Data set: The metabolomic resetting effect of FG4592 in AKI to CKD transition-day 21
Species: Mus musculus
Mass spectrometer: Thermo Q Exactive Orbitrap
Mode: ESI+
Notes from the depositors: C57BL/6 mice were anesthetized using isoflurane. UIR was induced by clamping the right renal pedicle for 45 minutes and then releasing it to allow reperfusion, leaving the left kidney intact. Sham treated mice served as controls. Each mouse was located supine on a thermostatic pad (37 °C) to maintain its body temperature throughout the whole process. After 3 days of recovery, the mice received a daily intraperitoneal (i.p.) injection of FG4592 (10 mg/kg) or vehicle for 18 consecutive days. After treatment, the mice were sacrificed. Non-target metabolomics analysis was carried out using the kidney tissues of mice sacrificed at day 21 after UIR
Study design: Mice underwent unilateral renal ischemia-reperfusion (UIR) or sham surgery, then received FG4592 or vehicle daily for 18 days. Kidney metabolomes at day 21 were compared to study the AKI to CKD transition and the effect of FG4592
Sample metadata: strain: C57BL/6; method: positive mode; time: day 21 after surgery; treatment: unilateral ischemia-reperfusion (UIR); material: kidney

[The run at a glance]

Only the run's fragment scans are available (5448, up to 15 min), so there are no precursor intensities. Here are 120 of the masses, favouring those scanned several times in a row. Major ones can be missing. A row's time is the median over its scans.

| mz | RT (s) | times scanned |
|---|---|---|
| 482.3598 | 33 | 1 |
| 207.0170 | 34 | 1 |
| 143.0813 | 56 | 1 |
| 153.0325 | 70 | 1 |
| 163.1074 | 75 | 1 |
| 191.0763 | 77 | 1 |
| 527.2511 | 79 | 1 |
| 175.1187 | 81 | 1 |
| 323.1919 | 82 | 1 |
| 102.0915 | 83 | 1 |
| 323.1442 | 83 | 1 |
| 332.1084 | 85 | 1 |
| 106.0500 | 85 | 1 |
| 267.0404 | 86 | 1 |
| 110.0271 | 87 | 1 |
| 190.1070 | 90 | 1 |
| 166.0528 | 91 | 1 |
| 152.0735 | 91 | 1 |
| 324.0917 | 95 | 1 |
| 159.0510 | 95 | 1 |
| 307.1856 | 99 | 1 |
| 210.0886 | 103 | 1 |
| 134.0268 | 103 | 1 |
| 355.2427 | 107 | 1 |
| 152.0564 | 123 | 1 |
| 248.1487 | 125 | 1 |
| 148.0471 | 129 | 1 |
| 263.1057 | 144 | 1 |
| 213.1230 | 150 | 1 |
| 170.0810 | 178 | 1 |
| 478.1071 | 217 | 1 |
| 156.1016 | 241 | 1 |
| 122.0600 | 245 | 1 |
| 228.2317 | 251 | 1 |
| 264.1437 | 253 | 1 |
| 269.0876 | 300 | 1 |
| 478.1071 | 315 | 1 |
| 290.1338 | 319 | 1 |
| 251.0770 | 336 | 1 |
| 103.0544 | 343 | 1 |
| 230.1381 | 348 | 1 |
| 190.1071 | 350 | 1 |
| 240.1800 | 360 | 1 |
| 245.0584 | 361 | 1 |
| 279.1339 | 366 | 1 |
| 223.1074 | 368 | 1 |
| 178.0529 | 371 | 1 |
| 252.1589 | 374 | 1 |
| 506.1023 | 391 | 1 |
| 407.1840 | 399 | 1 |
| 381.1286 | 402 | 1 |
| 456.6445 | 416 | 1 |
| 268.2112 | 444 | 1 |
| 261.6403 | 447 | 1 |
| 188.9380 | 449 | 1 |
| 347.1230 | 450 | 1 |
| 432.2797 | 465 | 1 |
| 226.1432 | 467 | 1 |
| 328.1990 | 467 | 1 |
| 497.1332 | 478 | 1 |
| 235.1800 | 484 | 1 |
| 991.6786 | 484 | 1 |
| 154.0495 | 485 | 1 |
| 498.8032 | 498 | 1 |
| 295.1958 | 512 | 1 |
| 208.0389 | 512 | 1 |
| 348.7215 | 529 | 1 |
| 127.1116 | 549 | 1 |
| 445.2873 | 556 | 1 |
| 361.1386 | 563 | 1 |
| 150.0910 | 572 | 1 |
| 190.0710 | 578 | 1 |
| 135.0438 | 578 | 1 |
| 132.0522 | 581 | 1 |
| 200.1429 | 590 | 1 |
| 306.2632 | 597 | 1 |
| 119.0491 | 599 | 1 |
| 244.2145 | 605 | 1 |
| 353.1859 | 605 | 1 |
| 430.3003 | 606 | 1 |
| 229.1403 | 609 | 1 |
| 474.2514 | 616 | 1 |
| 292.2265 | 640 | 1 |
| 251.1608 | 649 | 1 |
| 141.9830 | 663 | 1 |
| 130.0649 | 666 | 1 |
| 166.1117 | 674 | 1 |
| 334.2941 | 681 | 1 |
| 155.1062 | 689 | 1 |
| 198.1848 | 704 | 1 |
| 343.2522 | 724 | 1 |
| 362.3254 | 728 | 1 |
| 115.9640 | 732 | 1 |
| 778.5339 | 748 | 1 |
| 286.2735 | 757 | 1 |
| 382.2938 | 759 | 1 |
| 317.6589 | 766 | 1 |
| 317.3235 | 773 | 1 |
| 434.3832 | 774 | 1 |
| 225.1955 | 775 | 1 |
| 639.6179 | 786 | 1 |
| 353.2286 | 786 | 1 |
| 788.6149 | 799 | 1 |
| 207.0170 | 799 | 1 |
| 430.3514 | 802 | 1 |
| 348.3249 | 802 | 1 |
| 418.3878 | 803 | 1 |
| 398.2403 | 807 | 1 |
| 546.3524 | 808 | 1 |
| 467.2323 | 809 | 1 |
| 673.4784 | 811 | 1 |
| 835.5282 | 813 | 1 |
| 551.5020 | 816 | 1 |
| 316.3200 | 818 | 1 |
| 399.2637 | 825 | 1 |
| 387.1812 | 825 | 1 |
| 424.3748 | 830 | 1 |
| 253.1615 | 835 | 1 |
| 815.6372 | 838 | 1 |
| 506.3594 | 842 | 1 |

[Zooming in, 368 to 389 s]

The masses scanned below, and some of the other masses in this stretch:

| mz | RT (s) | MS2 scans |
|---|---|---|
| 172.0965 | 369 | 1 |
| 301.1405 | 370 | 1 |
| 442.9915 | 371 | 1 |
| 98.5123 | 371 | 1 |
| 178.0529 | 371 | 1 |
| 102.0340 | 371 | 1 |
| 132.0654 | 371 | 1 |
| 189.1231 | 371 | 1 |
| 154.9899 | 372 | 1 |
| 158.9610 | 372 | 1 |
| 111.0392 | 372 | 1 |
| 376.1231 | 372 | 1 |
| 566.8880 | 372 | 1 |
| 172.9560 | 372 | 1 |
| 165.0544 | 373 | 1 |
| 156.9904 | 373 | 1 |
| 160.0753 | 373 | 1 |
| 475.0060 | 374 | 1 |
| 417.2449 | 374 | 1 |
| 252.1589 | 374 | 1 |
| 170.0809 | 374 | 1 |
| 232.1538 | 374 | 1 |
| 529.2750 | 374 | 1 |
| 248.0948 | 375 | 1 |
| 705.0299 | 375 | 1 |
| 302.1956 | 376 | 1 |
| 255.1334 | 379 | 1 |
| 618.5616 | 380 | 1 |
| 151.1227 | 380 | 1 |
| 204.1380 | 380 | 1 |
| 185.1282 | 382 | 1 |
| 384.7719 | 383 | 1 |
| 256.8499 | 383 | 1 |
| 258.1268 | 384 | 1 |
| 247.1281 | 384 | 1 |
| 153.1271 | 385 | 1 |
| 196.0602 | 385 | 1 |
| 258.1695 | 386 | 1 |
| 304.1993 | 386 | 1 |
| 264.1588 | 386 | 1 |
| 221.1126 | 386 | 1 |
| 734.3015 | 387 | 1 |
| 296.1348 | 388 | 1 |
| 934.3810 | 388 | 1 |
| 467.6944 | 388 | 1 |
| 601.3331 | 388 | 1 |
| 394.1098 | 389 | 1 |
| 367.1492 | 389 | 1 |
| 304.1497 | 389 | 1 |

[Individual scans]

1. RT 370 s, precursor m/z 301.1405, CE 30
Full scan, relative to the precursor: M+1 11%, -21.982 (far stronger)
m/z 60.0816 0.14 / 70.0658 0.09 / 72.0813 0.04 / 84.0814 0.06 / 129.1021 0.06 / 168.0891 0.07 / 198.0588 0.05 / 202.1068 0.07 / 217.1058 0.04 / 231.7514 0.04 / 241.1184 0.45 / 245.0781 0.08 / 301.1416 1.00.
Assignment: Neutral losses: C4H8 to 245.0781. Low-mass fragments fit 129.1021 C6H13N2O+, 84.0814 C5H10N+, 72.0813 C4H10N+.

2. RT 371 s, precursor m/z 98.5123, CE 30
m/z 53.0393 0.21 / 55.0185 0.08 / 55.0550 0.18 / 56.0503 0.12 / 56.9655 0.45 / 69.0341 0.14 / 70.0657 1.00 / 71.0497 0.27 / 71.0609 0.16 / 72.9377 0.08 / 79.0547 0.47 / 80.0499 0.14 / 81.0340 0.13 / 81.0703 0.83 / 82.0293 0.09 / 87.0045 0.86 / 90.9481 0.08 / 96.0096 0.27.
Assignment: No annotation. The spectrum may be mixed.

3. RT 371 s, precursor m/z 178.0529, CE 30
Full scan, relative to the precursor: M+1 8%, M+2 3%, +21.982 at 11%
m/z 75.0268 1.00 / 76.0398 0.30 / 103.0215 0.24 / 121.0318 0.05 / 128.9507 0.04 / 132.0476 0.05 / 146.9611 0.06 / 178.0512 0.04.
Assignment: Likely formula C6H11NO3S ([M+H]+, ion C6H12NO3S+). Likely class: Carboxylic acids and derivatives.
Assigned peaks: 75.0268 = C3H7S+; 76.0398 = C2H6NO2+; 103.0215 = C4H7OS+ loss of C2H5NO2; 121.0318 = C4H9O2S+ loss of C2H3NO; 132.0476 = C5H10NOS+ loss of CH2O2
Structure candidates for C6H11NO3S [M+H]+, most likely first: 20% 2-(3-methylsulfanylpropanoylamino)acetic acid, CSCCC(=O)NCC(=O)O (in silico); 80% something else

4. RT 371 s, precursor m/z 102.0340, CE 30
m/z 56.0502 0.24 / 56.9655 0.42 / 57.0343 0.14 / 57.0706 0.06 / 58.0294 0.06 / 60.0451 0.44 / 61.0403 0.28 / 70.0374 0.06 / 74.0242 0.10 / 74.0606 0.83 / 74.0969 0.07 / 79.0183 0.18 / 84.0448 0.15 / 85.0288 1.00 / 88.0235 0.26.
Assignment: No confident match or formula. The spectrum may be mixed.

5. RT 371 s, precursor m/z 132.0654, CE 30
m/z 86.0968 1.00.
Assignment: Tentative composition C5H10NO3+. Some main peaks are unassigned, so the spectrum may be mixed. The spectrum may be mixed.

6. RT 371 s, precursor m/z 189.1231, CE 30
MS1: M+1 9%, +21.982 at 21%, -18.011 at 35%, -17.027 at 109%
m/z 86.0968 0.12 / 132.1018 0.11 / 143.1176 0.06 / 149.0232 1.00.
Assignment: Likely formula C8H16N2O3 ([M+H]+, ion C8H17N2O3+). Some main peaks are unassigned, so the spectrum may be mixed.

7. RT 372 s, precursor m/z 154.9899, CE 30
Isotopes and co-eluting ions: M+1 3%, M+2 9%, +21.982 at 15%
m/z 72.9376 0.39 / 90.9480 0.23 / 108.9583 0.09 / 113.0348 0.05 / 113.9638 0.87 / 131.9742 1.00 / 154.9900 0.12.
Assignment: Likely inorganic or metal-containing ion.

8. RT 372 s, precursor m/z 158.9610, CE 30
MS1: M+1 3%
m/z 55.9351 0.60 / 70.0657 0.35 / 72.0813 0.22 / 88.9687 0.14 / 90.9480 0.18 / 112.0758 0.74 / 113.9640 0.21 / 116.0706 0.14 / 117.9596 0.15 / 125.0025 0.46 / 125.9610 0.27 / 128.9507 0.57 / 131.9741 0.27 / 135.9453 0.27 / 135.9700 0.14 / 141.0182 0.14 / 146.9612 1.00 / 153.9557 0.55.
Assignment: Reads as iron adduct ion (FeC3H5NO3+).

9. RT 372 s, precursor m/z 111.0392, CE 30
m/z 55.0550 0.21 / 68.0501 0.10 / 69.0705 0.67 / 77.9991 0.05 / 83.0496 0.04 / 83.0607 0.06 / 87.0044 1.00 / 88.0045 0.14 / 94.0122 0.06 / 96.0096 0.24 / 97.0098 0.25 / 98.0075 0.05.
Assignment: Not annotated. The spectrum may be mixed.

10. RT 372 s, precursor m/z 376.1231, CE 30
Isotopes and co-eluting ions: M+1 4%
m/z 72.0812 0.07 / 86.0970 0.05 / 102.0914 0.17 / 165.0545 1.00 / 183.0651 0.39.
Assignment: Likely formula C15H18O10 ([M+NH4]+, ion C15H22NO10+). Likely class: Organooxygen compounds.
Assigned peaks: 165.0545 = C9H9O3+; 183.0651 = C9H11O4+
Structure candidates for C15H18O10 [M+NH4]+, most likely first: 8% O=C(O)CCc1cc(O)cc(OC2OC(C(=O)O)C(O)C(O)C2O)c1; 3% O=C(CCc1cc(O)cc(O)c1)OC1OC(C(=O)O)C(O)C(O)C1O (in silico); 89% something else

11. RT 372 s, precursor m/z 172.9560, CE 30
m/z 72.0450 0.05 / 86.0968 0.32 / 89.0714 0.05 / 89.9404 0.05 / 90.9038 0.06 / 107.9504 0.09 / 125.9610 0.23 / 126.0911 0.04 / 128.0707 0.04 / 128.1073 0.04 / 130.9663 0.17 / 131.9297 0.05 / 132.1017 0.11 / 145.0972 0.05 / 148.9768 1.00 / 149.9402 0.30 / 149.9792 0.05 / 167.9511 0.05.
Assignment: Not annotated. The spectrum may be mixed.

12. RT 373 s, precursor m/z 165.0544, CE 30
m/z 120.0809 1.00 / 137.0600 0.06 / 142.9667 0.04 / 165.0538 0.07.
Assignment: Low-mass fragments fit 137.0600 C8H9O2+. The spectrum may be mixed.

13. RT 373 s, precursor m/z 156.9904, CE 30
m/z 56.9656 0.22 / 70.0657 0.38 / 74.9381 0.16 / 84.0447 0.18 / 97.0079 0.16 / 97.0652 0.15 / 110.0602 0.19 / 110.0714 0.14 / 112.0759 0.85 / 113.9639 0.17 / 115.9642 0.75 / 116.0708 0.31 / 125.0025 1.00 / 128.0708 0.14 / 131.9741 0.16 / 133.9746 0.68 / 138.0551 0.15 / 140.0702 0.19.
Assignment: Not annotated. The spectrum may be mixed.

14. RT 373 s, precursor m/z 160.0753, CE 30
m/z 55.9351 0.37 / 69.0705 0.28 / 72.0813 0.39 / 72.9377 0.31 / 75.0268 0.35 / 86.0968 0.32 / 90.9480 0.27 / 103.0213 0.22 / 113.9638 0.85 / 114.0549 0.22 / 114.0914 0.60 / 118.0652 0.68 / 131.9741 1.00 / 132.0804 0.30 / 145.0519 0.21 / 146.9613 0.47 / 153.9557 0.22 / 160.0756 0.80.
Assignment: Likely formula C10H9NO ([M+H]+, ion C10H10NO+). Some main peaks are unassigned, so the spectrum may be mixed. The spectrum may be mixed.

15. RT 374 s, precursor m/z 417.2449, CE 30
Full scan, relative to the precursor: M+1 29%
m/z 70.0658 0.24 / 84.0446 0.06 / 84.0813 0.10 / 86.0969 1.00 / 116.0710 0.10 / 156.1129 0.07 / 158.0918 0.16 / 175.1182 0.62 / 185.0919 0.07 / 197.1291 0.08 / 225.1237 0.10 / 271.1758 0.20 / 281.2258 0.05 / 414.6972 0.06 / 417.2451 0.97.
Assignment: Likely formula C17H32N6O6 ([M+H]+, ion C17H33N6O6+). Likely class: Polypeptides.
Assigned peaks: 70.0658 = C4H8N+; 84.0446 = C4H6NO+; 84.0813 = C5H10N+; 86.0969 = C5H12N+; 116.0710 = C5H10NO2+; 156.1129 = C7H14N3O+; 158.0918 = C6H12N3O2+; 175.1182 = C6H15N4O2+; 185.0919 = C8H13N2O3+; 197.1291 = C10H17N2O2+; 225.1237 = C11H17N2O3+; 417.2451 = C17H33N6O6+ precursor

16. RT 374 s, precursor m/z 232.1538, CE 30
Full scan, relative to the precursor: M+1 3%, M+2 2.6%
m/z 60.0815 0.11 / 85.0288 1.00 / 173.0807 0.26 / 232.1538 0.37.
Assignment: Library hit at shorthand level: CAR 4:0 | C11H21NO4 | [M+H]+. Belongs to acylcarnitine.
Assigned peaks: 60.0815 = C3H10N+; 85.0288 = C4H5O2+; 173.0807 = C8H13O4+ loss of C3H9N; 232.1538 = C11H22NO4+ precursor

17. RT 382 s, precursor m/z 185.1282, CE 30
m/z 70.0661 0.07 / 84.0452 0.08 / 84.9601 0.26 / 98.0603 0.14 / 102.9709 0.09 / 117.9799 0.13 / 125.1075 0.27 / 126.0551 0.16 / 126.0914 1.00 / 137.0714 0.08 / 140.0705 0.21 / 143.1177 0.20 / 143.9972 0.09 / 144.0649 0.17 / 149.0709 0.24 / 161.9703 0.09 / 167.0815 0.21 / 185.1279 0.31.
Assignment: Likely formula C9H16N2O2 ([M+H]+, ion C9H17N2O2+). The spectrum may be mixed.
Assigned peaks: 70.0661 = C4H8N+; 84.0452 = C4H6NO+; 98.0603 = C5H8NO+ loss of C4H9NO; 125.1075 = C7H13N2+ loss of C2H4O2; 126.0551 = C6H8NO2+ loss of C3H9N; 126.0914 = C7H12NO+ loss of C2H5NO; 137.0714 = C7H9N2O+; 140.0705 = C7H10NO2+ loss of C2H7N; 143.1177 = C7H15N2O+ loss of C2H2O; 185.1279 = C9H17N2O2+ precursor
Structure candidates for C9H16N2O2 [M+H]+, most likely first: 38% N-[3-(2-oxopyrrolidin-1-yl)propyl]acetamide, CC(=O)NCCCN1CCCC1=O; 62% something else

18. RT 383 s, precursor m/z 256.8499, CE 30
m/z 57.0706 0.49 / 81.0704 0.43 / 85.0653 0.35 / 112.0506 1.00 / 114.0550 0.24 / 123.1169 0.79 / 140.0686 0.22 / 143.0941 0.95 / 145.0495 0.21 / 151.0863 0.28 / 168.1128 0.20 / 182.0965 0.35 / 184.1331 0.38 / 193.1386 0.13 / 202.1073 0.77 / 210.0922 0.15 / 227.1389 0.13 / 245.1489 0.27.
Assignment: Not annotated.

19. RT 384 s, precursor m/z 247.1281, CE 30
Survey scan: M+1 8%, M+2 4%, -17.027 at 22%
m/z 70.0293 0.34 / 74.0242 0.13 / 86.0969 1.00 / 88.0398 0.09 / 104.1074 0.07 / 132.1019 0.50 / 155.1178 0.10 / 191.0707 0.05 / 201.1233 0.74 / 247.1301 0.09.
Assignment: Likely formula C10H18N2O5 ([M+H]+, ion C10H19N2O5+).
Assigned peaks: 70.0293 = C3H4NO+; 74.0242 = C2H4NO2+; 86.0969 = C5H12N+; 88.0398 = C3H6NO2+; 104.1074 = C5H14NO+; 132.1019 = C6H14NO2+; 155.1178 = C8H15N2O+ loss of C2H4O4; 201.1233 = C9H17N2O3+ loss of CH2O2; 247.1301 = C10H19N2O5+ precursor
Structure candidates for C10H18N2O5 [M+H]+, most likely first: 43% beta-Aspartylleucine, CC(C)CC(NC(=O)CC(N)C(=O)O)C(=O)O; 3% Asp-Ile, CCC(C)C(NC(=O)C(N)CC(=O)O)C(=O)O; 54% something else

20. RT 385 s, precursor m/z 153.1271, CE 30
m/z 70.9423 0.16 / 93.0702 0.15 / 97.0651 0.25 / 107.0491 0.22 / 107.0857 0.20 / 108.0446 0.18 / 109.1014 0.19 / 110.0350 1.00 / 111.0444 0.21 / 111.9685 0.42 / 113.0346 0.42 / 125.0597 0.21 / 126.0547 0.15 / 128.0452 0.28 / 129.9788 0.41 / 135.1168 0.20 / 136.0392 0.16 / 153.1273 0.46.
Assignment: Ion formula C10H17O+; adduct and structure open. The spectrum may be mixed.

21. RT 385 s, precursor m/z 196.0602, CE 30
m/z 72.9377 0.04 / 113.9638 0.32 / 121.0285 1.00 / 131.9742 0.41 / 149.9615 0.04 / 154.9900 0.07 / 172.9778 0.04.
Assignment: Ion formula C9H10NO4+; adduct and structure open.
Assigned peaks: 121.0285 = C7H5O2+ loss of C2H5NO2

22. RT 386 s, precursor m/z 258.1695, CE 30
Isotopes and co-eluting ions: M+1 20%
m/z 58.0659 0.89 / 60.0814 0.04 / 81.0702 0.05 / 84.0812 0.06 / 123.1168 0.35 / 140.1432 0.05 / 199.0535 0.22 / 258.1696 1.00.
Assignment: Likely formula C13H23NO4 ([M+H]+, ion C13H24NO4+).
Assigned peaks: 58.0659 = C3H8N+; 60.0814 = C3H10N+; 81.0702 = C6H9+; 84.0812 = C5H10N+; 123.1168 = C9H15+; 140.1432 = C9H18N+; 258.1696 = C13H24NO4+ precursor
Structure candidates for C13H23NO4 [M+H]+, most likely first: 39% 4-oxo-4-(2,2,6,6-tetramethylpiperidin-4-yl)oxybutanoic acid, CC1(C)CC(OC(=O)CCC(=O)O)CC(C)(C)N1; 7% COC(=O)CC(=O)OC1CC(C)(C)NC(C)(C)C1; 54% something else

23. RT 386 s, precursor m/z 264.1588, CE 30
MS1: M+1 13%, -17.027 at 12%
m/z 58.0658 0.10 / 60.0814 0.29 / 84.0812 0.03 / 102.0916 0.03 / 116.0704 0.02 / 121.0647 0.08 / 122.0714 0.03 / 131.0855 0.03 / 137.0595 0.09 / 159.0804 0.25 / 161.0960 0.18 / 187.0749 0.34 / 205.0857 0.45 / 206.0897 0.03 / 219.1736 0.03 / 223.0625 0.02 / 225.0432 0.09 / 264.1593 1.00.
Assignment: Ion formula C15H22NO3+; adduct and structure open.
Assigned peaks: 58.0658 = C3H8N+; 60.0814 = C3H10N+; 84.0812 = C5H10N+; 102.0916 = C5H12NO+; 116.0704 = C5H10NO2+; 121.0647 = C8H9O+; 131.0855 = C10H11+; 137.0595 = C8H9O2+; 159.0804 = C11H11O+; 161.0960 = C11H13O+; 187.0749 = C12H11O2+; 205.0857 = C12H13O3+ loss of C3H9N; 264.1593 = C15H22NO3+ precursor

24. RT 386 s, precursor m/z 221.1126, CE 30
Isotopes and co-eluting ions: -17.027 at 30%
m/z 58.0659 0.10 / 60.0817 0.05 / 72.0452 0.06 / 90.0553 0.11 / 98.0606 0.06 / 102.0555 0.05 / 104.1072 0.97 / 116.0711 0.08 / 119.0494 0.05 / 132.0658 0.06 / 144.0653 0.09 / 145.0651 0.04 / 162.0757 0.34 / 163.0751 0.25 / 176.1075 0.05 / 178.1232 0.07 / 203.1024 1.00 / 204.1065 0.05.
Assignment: Likely formula C8H16N2O5 ([M+H]+, ion C8H17N2O5+).
Assigned peaks: 58.0659 = C3H8N+; 60.0817 = C3H10N+; 72.0452 = C3H6NO+; 90.0553 = C3H8NO2+; 98.0606 = C5H8NO+; 102.0555 = C4H8NO2+; 104.1072 = C5H14NO+; 116.0711 = C5H10NO2+; 132.0658 = C5H10NO3+ loss of C3H7NO2; 144.0653 = C6H10NO3+ loss of C2H7NO2; 162.0757 = C6H12NO4+ loss of C2H5NO; 203.1024 = C8H15N2O4+ loss of H2O
Structure candidates for C8H16N2O5 [M+H]+, most likely first: 8% 5-amino-2-(2,3-dihydroxypropylamino)-5-oxopentanoic acid, NC(=O)CCC(NCC(O)CO)C(=O)O; 6% CC(NC(CCC(N)=O)C(=O)O)C(O)O; 86% something else

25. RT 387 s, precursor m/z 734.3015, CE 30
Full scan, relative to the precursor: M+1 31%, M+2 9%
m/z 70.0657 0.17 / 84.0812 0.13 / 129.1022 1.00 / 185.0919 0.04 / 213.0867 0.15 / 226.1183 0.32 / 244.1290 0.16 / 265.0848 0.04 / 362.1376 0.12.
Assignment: Ion formula C29H48N7O13S+; adduct and structure open. Likely class: Polypeptides.
Assigned peaks: 70.0657 = C4H8N+; 84.0812 = C5H10N+; 129.1022 = C6H13N2O+; 185.0919 = C8H13N2O3+; 213.0867 = C9H13N2O4+; 226.1183 = C10H16N3O3+; 244.1290 = C10H18N3O4+

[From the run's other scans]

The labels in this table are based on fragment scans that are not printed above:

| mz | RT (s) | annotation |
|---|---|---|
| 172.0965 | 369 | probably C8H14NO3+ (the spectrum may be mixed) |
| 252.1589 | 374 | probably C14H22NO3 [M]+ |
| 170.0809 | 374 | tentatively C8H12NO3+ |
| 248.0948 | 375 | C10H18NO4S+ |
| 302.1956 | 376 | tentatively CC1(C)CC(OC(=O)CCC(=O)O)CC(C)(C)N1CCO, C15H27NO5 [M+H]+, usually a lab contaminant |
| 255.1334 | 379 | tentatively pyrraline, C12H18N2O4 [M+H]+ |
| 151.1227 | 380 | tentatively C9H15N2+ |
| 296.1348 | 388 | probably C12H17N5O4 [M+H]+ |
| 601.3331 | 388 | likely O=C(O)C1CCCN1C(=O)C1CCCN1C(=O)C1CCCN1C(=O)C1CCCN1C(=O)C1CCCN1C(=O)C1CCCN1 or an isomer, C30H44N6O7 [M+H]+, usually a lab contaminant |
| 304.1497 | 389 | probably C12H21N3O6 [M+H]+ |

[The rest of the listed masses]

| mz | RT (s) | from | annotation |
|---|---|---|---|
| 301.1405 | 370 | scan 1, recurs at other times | unlabelled (perhaps background, or a peak's tail) |
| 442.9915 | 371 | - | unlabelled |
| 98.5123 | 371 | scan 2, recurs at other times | unlabelled (perhaps background, or a peak's tail) |
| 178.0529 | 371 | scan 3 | probably C6H11NO3S [M+H]+ |
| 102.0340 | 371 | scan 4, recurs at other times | unlabelled (perhaps background, or a peak's tail) |
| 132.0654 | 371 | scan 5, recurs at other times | tentatively C5H10NO3+ (the spectrum may be mixed) (perhaps background, or a peak's tail) |
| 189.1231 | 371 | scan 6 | probably C8H16N2O3 [M+H]+ (the spectrum may be mixed) |
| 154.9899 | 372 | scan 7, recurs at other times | probably an inorganic or metal-containing ion (perhaps background, or a peak's tail) |
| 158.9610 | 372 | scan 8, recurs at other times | probably an iron adduct ion (perhaps background, or a peak's tail) |
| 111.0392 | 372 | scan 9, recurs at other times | unlabelled (perhaps background, or a peak's tail) |
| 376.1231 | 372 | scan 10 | probably C15H18O10 [M+NH4]+ |
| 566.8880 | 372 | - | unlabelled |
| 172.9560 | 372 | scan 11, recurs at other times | unlabelled (perhaps background, or a peak's tail) |
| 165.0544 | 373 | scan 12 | unlabelled |
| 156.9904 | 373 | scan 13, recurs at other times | unlabelled (perhaps background, or a peak's tail) |
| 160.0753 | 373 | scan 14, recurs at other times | probably C10H9NO [M+H]+ (the spectrum may be mixed) (perhaps background, or a peak's tail) |
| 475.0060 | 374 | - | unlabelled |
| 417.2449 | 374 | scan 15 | probably C17H32N6O6 [M+H]+ |
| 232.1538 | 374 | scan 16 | putatively CAR 4:0, C11H21NO4 [M+H]+ |
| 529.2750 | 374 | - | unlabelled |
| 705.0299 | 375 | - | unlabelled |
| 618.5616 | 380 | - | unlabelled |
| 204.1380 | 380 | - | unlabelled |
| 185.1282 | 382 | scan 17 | probably C9H16N2O2 [M+H]+ (the spectrum may be mixed) |
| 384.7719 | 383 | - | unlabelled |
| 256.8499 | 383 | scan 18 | unlabelled |
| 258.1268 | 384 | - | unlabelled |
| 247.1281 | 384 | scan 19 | probably C10H18N2O5 [M+H]+ |
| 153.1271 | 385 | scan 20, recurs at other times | probably C10H17O+ (the spectrum may be mixed) (perhaps background, or a peak's tail) |
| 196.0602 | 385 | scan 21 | C9H10NO4+ |
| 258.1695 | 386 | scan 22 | probably C13H23NO4 [M+H]+ |
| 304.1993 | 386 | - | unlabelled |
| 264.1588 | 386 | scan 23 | C15H22NO3+ |
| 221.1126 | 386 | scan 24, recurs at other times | probably C8H16N2O5 [M+H]+ (perhaps background, or a peak's tail) |
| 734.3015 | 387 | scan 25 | C29H48N7O13S+ |
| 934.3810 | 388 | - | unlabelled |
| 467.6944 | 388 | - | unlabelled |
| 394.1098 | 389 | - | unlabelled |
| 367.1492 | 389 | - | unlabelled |